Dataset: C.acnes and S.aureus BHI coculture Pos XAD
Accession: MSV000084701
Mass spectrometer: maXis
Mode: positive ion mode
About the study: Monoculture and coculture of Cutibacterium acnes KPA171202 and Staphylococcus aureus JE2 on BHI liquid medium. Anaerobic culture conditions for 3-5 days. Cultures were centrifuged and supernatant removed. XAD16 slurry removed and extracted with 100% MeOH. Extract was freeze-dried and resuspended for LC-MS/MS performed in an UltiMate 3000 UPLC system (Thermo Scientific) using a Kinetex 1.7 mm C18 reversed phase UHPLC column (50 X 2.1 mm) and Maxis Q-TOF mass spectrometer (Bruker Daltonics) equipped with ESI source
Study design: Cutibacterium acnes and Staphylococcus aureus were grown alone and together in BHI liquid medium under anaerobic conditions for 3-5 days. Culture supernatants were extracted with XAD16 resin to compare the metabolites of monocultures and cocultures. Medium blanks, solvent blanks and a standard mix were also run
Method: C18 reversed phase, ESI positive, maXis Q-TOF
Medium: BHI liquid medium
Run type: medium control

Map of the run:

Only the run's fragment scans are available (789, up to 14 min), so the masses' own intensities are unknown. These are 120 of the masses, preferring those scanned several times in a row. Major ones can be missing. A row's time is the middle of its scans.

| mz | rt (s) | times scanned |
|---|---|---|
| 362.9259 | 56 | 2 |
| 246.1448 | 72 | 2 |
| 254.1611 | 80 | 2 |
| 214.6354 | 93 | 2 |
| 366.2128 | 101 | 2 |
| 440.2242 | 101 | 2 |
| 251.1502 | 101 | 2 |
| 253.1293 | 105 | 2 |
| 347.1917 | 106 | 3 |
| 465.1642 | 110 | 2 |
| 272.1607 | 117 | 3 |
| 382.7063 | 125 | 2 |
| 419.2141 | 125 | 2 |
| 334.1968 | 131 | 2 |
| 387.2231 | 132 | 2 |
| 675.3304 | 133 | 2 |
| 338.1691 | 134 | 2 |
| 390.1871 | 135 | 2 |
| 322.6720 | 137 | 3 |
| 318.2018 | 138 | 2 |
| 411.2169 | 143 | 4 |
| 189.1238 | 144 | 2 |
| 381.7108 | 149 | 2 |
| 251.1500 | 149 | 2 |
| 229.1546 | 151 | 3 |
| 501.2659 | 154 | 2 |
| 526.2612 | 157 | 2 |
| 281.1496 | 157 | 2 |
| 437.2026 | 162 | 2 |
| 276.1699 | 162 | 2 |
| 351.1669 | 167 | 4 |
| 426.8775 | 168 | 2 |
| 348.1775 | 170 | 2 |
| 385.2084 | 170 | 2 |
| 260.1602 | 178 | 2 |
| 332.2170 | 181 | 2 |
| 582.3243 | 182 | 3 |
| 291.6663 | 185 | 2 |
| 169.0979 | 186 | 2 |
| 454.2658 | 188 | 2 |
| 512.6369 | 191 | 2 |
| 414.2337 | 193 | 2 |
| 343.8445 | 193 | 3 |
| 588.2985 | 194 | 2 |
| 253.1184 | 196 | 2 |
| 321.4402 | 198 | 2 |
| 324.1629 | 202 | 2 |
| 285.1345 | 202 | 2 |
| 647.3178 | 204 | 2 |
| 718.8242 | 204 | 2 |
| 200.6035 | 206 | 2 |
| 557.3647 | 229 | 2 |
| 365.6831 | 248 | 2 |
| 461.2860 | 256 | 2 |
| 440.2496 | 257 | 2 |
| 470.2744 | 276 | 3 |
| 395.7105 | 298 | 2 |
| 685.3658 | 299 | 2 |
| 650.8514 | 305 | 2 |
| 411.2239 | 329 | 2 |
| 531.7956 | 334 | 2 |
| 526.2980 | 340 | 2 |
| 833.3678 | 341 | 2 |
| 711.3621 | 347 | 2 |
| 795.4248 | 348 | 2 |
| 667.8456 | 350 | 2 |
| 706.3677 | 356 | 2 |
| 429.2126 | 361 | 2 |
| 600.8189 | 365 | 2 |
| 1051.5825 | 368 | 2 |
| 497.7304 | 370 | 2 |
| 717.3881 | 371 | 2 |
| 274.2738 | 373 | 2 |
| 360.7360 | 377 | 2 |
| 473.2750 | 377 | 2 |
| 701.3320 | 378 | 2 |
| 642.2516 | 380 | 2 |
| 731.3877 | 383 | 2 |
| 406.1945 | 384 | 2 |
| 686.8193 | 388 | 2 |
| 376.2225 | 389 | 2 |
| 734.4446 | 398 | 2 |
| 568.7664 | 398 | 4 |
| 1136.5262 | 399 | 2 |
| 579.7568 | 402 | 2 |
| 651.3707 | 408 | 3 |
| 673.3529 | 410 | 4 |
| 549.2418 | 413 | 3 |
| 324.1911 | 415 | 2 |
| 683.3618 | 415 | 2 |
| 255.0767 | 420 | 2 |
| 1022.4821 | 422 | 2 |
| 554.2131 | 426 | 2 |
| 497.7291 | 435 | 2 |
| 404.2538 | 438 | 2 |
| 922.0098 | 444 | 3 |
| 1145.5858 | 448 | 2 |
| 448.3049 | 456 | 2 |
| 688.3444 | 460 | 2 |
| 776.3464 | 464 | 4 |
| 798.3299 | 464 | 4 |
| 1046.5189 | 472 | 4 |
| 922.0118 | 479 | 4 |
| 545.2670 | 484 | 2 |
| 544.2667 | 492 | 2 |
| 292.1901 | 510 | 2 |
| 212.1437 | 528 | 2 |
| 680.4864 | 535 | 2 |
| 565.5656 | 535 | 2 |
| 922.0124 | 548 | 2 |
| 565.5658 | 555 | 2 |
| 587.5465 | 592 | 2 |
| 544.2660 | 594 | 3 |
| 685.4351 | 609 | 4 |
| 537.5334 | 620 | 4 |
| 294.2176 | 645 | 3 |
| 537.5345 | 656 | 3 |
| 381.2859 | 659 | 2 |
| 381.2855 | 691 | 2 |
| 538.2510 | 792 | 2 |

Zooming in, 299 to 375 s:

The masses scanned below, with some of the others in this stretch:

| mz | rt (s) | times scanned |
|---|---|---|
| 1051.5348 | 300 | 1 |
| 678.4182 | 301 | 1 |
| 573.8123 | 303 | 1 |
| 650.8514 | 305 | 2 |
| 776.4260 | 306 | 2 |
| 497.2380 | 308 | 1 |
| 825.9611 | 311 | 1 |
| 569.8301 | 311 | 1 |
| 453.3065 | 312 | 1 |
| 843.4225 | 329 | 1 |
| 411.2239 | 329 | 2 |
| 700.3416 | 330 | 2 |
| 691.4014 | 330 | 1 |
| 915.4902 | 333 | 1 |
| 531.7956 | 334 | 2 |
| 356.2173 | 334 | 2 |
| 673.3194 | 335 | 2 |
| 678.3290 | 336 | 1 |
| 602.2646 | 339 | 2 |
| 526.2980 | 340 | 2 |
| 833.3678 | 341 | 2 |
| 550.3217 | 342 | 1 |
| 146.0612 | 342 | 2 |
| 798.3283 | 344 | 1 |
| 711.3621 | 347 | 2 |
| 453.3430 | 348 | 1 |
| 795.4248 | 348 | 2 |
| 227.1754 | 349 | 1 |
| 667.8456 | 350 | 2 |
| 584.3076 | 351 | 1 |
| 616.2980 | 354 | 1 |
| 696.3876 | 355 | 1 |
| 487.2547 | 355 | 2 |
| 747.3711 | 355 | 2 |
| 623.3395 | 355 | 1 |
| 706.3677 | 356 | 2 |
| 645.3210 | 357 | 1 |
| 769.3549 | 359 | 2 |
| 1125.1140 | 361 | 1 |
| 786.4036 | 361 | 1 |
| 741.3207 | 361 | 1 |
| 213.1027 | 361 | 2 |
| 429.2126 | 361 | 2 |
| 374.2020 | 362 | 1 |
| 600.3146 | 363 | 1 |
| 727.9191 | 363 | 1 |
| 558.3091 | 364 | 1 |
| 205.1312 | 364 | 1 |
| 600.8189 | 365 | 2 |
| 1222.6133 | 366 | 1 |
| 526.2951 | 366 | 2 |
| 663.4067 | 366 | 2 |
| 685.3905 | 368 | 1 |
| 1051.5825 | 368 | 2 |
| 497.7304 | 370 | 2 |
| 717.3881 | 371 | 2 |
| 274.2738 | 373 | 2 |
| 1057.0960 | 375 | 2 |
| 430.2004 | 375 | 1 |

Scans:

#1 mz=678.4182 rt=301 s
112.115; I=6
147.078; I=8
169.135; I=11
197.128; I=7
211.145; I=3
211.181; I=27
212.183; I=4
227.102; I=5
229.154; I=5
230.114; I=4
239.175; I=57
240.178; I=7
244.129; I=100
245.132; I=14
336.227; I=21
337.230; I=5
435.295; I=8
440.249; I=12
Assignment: Ion formula probably C33H56N7O8+. Estimated probability 0.56.
Assigned peaks:
  440.249 C15H34N7O8+
  244.129 C10H18N3O4+
  239.175 C13H23N2O2+
  230.114 C9H16N3O4+
  211.181 C12H23N2O+
  169.135 C9H17N2O+
  147.078 C5H11N2O3+

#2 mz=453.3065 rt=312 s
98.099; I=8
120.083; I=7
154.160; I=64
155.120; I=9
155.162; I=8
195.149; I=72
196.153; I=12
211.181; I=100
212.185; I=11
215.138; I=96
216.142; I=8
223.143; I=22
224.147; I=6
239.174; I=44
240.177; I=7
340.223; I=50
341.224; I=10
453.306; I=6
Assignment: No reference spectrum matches. No confident formula. By mass alone: 154.160 C10H20N+.

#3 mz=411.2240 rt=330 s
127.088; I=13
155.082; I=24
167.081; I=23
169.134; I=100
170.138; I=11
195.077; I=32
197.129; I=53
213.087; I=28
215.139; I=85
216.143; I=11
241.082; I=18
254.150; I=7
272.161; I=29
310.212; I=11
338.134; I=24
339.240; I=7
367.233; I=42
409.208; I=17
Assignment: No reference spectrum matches. No confident formula. By mass alone: 169.134 C9H17N2O+, 155.082 C7H11N2O2+.

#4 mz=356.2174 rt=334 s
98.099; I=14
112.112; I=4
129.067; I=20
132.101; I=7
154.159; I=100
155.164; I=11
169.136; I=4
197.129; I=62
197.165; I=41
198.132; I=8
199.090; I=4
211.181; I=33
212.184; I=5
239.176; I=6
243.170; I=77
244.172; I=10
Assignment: Ion formula probably C17H30N3O5+. Estimated probability 0.66.
Assigned peaks:
  243.170 C12H23N2O3+
  239.176 C13H23N2O2+
  211.181 C12H23N2O+
  197.165 C11H21N2O+
  197.129 C10H17N2O2+
  154.159 C10H20N+
  129.067 C5H9N2O2+

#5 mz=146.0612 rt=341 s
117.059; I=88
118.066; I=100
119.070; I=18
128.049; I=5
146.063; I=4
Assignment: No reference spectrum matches. No confident formula. Mass differences fit CO to 118.066. By mass alone: 118.066 C8H8N+.

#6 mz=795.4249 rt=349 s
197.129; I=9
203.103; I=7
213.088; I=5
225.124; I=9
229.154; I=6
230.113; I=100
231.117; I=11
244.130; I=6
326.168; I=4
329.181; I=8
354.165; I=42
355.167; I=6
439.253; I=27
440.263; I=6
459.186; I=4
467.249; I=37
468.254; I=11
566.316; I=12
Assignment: Ion C36H59N8O12+, likely [M+H]+ of C36H58N8O12; structure open. Estimated probability 0.79.
Possible structures for C36H58N8O12 [M+H]+ (probability):
  CCC(C)C(NC(=O)C(CCC(=O)O)NC(=O)C(CC(C)C)NC(=O)C1CCC(=O)N1)C(=O)NC(C(=O)N1CCCC1C(=O)NC(CC(N)=O)C(=O)O)C(C)C (in silico), p=0.08
  CCC(C)C(NC(=O)C1CCC(=O)N1)C(=O)NC(CCC(=O)O)C(=O)NC(C(=O)NC(C(=O)N1CCCC1C(=O)NC(CC(N)=O)C(=O)O)C(C)C)C(C)CC (in silico), p=0.03
  not listed, p=0.89
Assigned peaks:
  439.253 C16H35N6O8+
  329.181 C13H29O9+
  244.130 C10H18N3O4+
  230.113 C9H16N3O4+
  225.124 C11H17N2O3+
  213.088 C9H13N2O4+
  203.103 C8H15N2O4+
  197.129 C10H17N2O2+

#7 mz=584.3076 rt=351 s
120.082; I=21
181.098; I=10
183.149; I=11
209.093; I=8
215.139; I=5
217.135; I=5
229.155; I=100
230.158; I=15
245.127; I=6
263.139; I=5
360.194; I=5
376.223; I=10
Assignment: Ion C30H42N5O7+, likely [M+H]+ of C30H41N5O7; structure open. Estimated probability 0.90.
Assigned peaks:
  360.194 C19H26N3O4+
  229.155 C11H21N2O3+
  217.135 C13H17N2O+
  215.139 C10H19N2O3+
  209.093 C10H13N2O3+
  183.149 C10H19N2O+
  181.098 C9H13N2O2+

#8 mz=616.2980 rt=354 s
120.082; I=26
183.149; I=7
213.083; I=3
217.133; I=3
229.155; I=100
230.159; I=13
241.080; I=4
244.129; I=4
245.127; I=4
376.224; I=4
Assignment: Ion C30H42N5O9+, likely [M+H]+ of C30H41N5O9; structure open. Estimated probability 0.80.
Possible structures for C30H41N5O9 [M+H]+ (probability):
  CCC(C)C(NC(=O)C1CCCN1C(=O)C(Cc1ccccc1)NC(=O)C(CCC(=O)O)NC(=O)C1CCC(=O)N1)C(=O)O (in silico), p=0.07
  CC(C)CC(NC(=O)C1CCCN1C(=O)C(Cc1ccccc1)NC(=O)C(CCC(=O)O)NC(=O)C1CCC(=O)N1)C(=O)O (in silico), p=0.04
  not listed, p=0.89
Assigned peaks:
  376.224 C20H30N3O4+
  229.155 C11H21N2O3+
  183.149 C10H19N2O+
  120.082 C8H10N+

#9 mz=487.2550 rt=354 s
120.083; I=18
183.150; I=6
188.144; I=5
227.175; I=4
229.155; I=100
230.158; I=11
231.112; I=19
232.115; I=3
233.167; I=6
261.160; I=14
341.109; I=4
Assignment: Ion C25H35N4O6+, likely [M+H]+ of C25H34N4O6; structure open. Estimated probability 0.89.
Possible structures for C25H34N4O6 [M+H]+ (probability):
  CC(C)CC(NC(=O)C1CCCN1C(=O)C(Cc1ccccc1)NC(=O)C1CCC(=O)N1)C(=O)O (in silico), p=0.08
  CCC(C)C(NC(=O)C1CCCN1C(=O)C(Cc1ccccc1)NC(=O)C1CCC(=O)N1)C(=O)O (in silico), p=0.08
  not listed, p=0.84
Assigned peaks:
  261.160 C15H21N2O2+
  233.167 C14H21N2O+
  229.155 C11H21N2O3+
  188.144 C13H18N+
  183.150 C10H19N2O+

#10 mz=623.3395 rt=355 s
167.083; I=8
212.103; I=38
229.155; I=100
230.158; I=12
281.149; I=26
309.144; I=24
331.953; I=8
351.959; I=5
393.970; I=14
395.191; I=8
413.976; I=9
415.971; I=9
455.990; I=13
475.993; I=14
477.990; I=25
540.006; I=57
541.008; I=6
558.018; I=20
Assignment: Ion C29H47N6O9+, likely [M+H]+ of C29H46N6O9; structure open. This ion alone may not settle the call. Estimated probability 0.75.
Assigned peaks:
  229.155 C11H21N2O3+
  212.103 C9H14N3O3+
  167.083 C8H11N2O2+

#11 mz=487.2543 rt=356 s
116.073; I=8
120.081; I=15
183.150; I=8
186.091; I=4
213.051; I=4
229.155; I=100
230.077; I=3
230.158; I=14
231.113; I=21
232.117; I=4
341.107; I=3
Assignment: Ion C25H35N4O6+, likely [M+H]+ of C25H34N4O6; structure open. Estimated probability 0.87.
Possible structures for C25H34N4O6 [M+H]+ (probability):
  CC(C)CC(NC(=O)C1CCCN1C(=O)C(Cc1ccccc1)NC(=O)C1CCC(=O)N1)C(=O)O (in silico), p=0.08
  CCC(C)C(NC(=O)C1CCCN1C(=O)C(Cc1ccccc1)NC(=O)C1CCC(=O)N1)C(=O)O (in silico), p=0.08
  not listed, p=0.84
Assigned peaks:
  231.113 C13H15N2O2+
  229.155 C11H21N2O3+
  213.051 C8H9N2O5+
  183.150 C10H19N2O+
  120.081 C8H10N+

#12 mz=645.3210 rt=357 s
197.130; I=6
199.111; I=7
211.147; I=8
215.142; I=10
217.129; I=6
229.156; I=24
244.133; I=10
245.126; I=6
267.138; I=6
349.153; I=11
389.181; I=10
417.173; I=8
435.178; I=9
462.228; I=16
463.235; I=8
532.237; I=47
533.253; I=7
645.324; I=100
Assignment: Comes out with scan 10, and together they fit one molecule, C29H46N6O9, as [M+H]+ there and [M+Na]+ here. The ion is then C29H46N6NaO9+.
Assigned peaks:
  645.324 precursor
  532.237 C23H35N5NaO8+
  267.138 C18H19O2+
  229.156 C11H21N2O3+
  217.129 C6H18N4NaO3+
  215.142 C13H20NaO+
  199.111 C12H13N3+•

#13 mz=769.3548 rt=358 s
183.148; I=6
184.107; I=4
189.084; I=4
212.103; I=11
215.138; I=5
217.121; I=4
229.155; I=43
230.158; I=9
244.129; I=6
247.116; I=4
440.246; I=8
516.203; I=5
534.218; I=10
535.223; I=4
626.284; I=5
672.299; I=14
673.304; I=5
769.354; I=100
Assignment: Ion formula probably C39H50N6NaO9+. This ion alone may not settle the call. Estimated probability 0.66.
Assigned peaks:
  769.354 precursor
  534.218 C22H33N5NaO9+
  229.155 C11H21N2O3+
  215.138 C8H20N2NaO3+
  212.103 C9H14N3O3+

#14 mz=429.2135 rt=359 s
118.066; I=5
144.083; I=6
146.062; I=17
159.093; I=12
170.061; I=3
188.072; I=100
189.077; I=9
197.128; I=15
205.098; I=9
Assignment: Ion C22H29N4O5+, likely [M+H]+ of C22H28N4O5; structure open. Estimated probability 0.84.
Assigned peaks:
  205.098 C11H13N2O2+
  197.128 C10H17N2O2+
  188.072 C11H10NO2+
  159.093 C10H11N2+
  118.066 C8H8N+

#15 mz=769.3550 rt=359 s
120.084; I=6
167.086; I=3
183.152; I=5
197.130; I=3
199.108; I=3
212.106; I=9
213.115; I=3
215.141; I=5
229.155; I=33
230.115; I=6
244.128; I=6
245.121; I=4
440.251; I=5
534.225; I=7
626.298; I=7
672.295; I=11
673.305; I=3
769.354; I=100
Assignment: Ion formula probably C39H50N6NaO9+. This ion alone may not settle the call. Estimated probability 0.51.
Assigned peaks:
  769.354 precursor
  672.295 C37H42N3O9+
  244.128 C8H19N3NaO4+
  230.115 C9H16N3O4+
  229.155 C11H21N2O3+
  213.115 C12H13N4+
  212.106 C12H15NNaO+
  199.108 C9H15N2O3+
  167.086 C13H11+

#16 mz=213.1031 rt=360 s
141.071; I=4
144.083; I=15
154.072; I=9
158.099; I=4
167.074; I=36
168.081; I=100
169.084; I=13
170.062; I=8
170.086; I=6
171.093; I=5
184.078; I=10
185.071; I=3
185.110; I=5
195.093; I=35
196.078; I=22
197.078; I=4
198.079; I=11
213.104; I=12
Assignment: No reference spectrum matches. Candidate ion formulas, none certain: C8H18N2NaOS+, score 0.10. Mass differences fit NH3 to 196.078, H2O to 195.093, CH3NO to 168.081.

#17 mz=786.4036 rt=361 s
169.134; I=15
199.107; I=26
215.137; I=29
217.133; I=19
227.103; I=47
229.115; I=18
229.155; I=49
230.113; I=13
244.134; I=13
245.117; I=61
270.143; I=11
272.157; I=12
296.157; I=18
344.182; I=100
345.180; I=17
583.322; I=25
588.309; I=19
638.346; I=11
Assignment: Ion C38H56N7O11+, likely [M+H]+ of C38H55N7O11; structure open. This scan alone may not settle the call. Estimated probability 0.71.
Assigned peaks:
  588.309 C34H42N3O6+
  583.322 C29H47N2O10+
  296.157 C9H22N5O6+
  272.157 C7H22N5O6+
  244.134 C15H18NO2+
  229.155 C11H21N2O3+
  229.115 C5H17N4O6+
  227.103 C10H15N2O4+
  169.134 C9H17N2O+

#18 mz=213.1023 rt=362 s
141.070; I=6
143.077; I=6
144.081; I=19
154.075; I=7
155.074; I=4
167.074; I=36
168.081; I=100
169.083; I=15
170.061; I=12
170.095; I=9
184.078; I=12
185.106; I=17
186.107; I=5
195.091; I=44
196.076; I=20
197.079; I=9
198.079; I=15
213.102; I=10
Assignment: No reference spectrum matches. No confident formula. Mass differences fit NH3 to 196.076, CH3NO to 168.081. By mass alone: 144.081 C10H10N+, 141.070 C11H9+.

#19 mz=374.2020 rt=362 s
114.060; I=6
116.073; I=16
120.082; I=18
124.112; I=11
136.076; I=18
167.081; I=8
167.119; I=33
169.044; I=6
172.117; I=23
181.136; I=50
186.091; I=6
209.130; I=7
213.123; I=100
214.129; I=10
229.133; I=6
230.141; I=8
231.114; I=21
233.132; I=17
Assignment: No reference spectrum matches. No confident formula. By mass alone: 167.119 C9H15N2O+, 136.076 C8H10NO+, 124.112 C8H14N+.

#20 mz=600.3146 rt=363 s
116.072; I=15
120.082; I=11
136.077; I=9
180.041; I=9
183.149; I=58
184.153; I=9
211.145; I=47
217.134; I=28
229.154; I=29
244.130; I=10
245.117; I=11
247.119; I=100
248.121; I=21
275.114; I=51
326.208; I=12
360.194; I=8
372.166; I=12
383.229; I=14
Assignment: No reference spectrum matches. No confident formula. By mass alone: 136.077 C8H10NO+, 120.082 C8H10N+, 116.072 C5H10NO2+.

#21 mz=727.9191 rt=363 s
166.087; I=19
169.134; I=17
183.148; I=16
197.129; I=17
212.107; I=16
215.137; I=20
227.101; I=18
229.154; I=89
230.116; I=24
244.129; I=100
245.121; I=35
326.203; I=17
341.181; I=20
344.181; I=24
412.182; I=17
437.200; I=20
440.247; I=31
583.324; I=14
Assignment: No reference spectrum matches. No confident formula. By mass alone: 169.134 C9H17N2O+, 166.087 C9H12NO2+.

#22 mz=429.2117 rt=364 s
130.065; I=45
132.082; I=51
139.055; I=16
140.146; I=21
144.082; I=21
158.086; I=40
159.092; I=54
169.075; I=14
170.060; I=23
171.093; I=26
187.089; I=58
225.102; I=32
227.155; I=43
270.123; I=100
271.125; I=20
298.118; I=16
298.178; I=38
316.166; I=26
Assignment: Ion C22H29N4O5+, likely [M+H]+ of C22H28N4O5; structure open. Estimated probability 0.79.
Possible structures for C22H28N4O5 [M+H]+ (probability):
  CC(C)CC(NC(=O)C(Cc1c[nH]c2ccccc12)NC(=O)C1CCC(=O)N1)C(=O)O (in silico), p=0.08
  CCC(C)C(NC(=O)C(Cc1c[nH]c2ccccc12)NC(=O)C1CCC(=O)N1)C(=O)O (in silico), p=0.04
  not listed, p=0.88
Assigned peaks:
  316.166 C17H22N3O3+
  298.178 C14H24N3O4+
  270.123 C12H18N2O5+•
  227.155 C15H19N2+
  225.102 C14H13N2O+
  171.093 C11H11N2+
  159.092 C10H11N2+
  139.055 C11H7+
  132.082 C9H10N+
  130.065 C9H8N+

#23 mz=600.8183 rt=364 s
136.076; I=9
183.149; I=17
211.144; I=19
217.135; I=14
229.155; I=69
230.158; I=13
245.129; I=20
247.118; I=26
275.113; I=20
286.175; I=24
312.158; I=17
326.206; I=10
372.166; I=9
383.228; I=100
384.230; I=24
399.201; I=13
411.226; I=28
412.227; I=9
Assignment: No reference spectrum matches. No confident formula. By mass alone: 136.076 C8H10NO+.

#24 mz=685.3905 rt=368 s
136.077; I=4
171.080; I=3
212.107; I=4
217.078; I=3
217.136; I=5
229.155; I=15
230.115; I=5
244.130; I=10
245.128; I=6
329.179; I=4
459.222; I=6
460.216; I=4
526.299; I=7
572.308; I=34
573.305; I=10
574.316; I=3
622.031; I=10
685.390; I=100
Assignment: Ion C33H54N6NaO8+, likely [M+Na]+ of C33H54N6O8; structure open. This ion alone may not settle the call. Estimated probability 0.87.
Assigned peaks:
  685.390 precursor
  574.316 C30H44N3O8+
  460.216 C20H31N5NaO6+
  245.128 C12H18N2NaO2+
  244.130 C10H18N3O4+
  229.155 C11H21N2O3+
  212.107 C14H14NO+
  171.080 C12H11O+

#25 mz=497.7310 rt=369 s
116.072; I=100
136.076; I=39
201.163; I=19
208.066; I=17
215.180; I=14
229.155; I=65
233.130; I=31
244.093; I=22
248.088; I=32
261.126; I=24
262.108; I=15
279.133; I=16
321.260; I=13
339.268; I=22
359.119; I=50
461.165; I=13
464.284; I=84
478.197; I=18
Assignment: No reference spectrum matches. No confident formula. By mass alone: 116.072 C5H10NO2+.

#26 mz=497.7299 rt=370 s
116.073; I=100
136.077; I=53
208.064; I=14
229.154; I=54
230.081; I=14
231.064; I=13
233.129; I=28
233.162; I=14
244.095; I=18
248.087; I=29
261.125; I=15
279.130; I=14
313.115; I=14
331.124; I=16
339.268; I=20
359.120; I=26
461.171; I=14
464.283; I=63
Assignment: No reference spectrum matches. No confident formula. By mass alone: 136.077 C8H10NO+.

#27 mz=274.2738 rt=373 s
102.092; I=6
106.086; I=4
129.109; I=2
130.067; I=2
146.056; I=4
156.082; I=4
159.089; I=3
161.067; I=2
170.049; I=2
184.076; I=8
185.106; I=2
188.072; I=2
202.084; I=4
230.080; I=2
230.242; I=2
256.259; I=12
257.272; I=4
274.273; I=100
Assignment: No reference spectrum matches. No confident formula. By mass alone: 102.092 C5H12NO+.

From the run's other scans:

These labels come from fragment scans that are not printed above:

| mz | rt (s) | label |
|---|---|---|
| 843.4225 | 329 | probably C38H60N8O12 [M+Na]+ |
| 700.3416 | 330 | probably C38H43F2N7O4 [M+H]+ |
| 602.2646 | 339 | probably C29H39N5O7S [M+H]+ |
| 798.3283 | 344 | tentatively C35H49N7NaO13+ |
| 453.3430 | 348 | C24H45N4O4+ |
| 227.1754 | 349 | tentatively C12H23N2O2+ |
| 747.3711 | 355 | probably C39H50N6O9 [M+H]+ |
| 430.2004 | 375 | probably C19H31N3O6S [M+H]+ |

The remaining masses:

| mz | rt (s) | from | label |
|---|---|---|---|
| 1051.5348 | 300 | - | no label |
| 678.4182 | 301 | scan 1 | tentatively C33H56N7O8+ |
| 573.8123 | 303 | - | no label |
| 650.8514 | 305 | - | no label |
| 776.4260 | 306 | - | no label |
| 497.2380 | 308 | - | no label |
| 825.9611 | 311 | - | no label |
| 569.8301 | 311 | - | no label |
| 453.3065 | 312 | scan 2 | no label |
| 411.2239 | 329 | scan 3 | no label |
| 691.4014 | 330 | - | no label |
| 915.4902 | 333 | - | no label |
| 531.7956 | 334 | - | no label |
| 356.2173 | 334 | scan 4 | tentatively C17H30N3O5+ |
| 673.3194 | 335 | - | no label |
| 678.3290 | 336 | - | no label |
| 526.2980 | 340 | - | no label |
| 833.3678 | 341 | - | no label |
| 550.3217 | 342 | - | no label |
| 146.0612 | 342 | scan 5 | no label |
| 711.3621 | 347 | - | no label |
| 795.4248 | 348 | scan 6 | probably C36H58N8O12 [M+H]+ |
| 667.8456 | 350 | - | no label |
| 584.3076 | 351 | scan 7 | probably C30H41N5O7 [M+H]+ |
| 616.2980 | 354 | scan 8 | probably C30H41N5O9 [M+H]+ |
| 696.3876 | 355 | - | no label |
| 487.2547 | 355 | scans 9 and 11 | probably C25H34N4O6 [M+H]+ |
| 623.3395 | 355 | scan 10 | probably C29H46N6O9 [M+H]+ |
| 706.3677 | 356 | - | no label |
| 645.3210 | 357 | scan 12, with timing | probably [M+Na]+ of the molecule that gives 623.3395 (C29H46N6O9) |
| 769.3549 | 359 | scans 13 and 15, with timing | probably [M+Na]+ of the molecule that gives 747.3711 (C39H50N6O9) |
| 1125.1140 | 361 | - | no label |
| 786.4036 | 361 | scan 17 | probably C38H55N7O11 [M+H]+ |
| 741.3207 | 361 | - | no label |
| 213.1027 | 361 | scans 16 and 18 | no label |
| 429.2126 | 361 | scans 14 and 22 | probably C22H28N4O5 [M+H]+ |
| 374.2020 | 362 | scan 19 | no label |
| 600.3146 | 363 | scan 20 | no label |
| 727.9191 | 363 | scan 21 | no label |
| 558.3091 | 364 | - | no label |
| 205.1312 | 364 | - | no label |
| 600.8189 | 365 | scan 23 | no label |
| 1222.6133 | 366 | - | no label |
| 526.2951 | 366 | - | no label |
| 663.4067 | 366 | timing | probably [M+H]+ of the molecule that gives 685.3905 (C33H54N6O8) |
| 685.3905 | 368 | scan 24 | probably C33H54N6O8 [M+Na]+ |
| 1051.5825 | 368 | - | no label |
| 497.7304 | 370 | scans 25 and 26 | no label |
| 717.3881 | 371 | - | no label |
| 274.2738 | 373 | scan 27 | no label |
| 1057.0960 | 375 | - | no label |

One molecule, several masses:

- At 355 s, 2 masses probably come from one molecule, C39H50N6O9: 747.3711 [M+H]+ and 769.3549 [M+Na]+.
- At 355 s, 2 masses probably come from one molecule, C29H46N6O9: 623.3395 [M+H]+ and 645.3210 [M+Na]+.
- At 368 s, 2 masses probably come from one molecule, C33H54N6O8: 685.3905 [M+Na]+ and 663.4067 [M+H]+.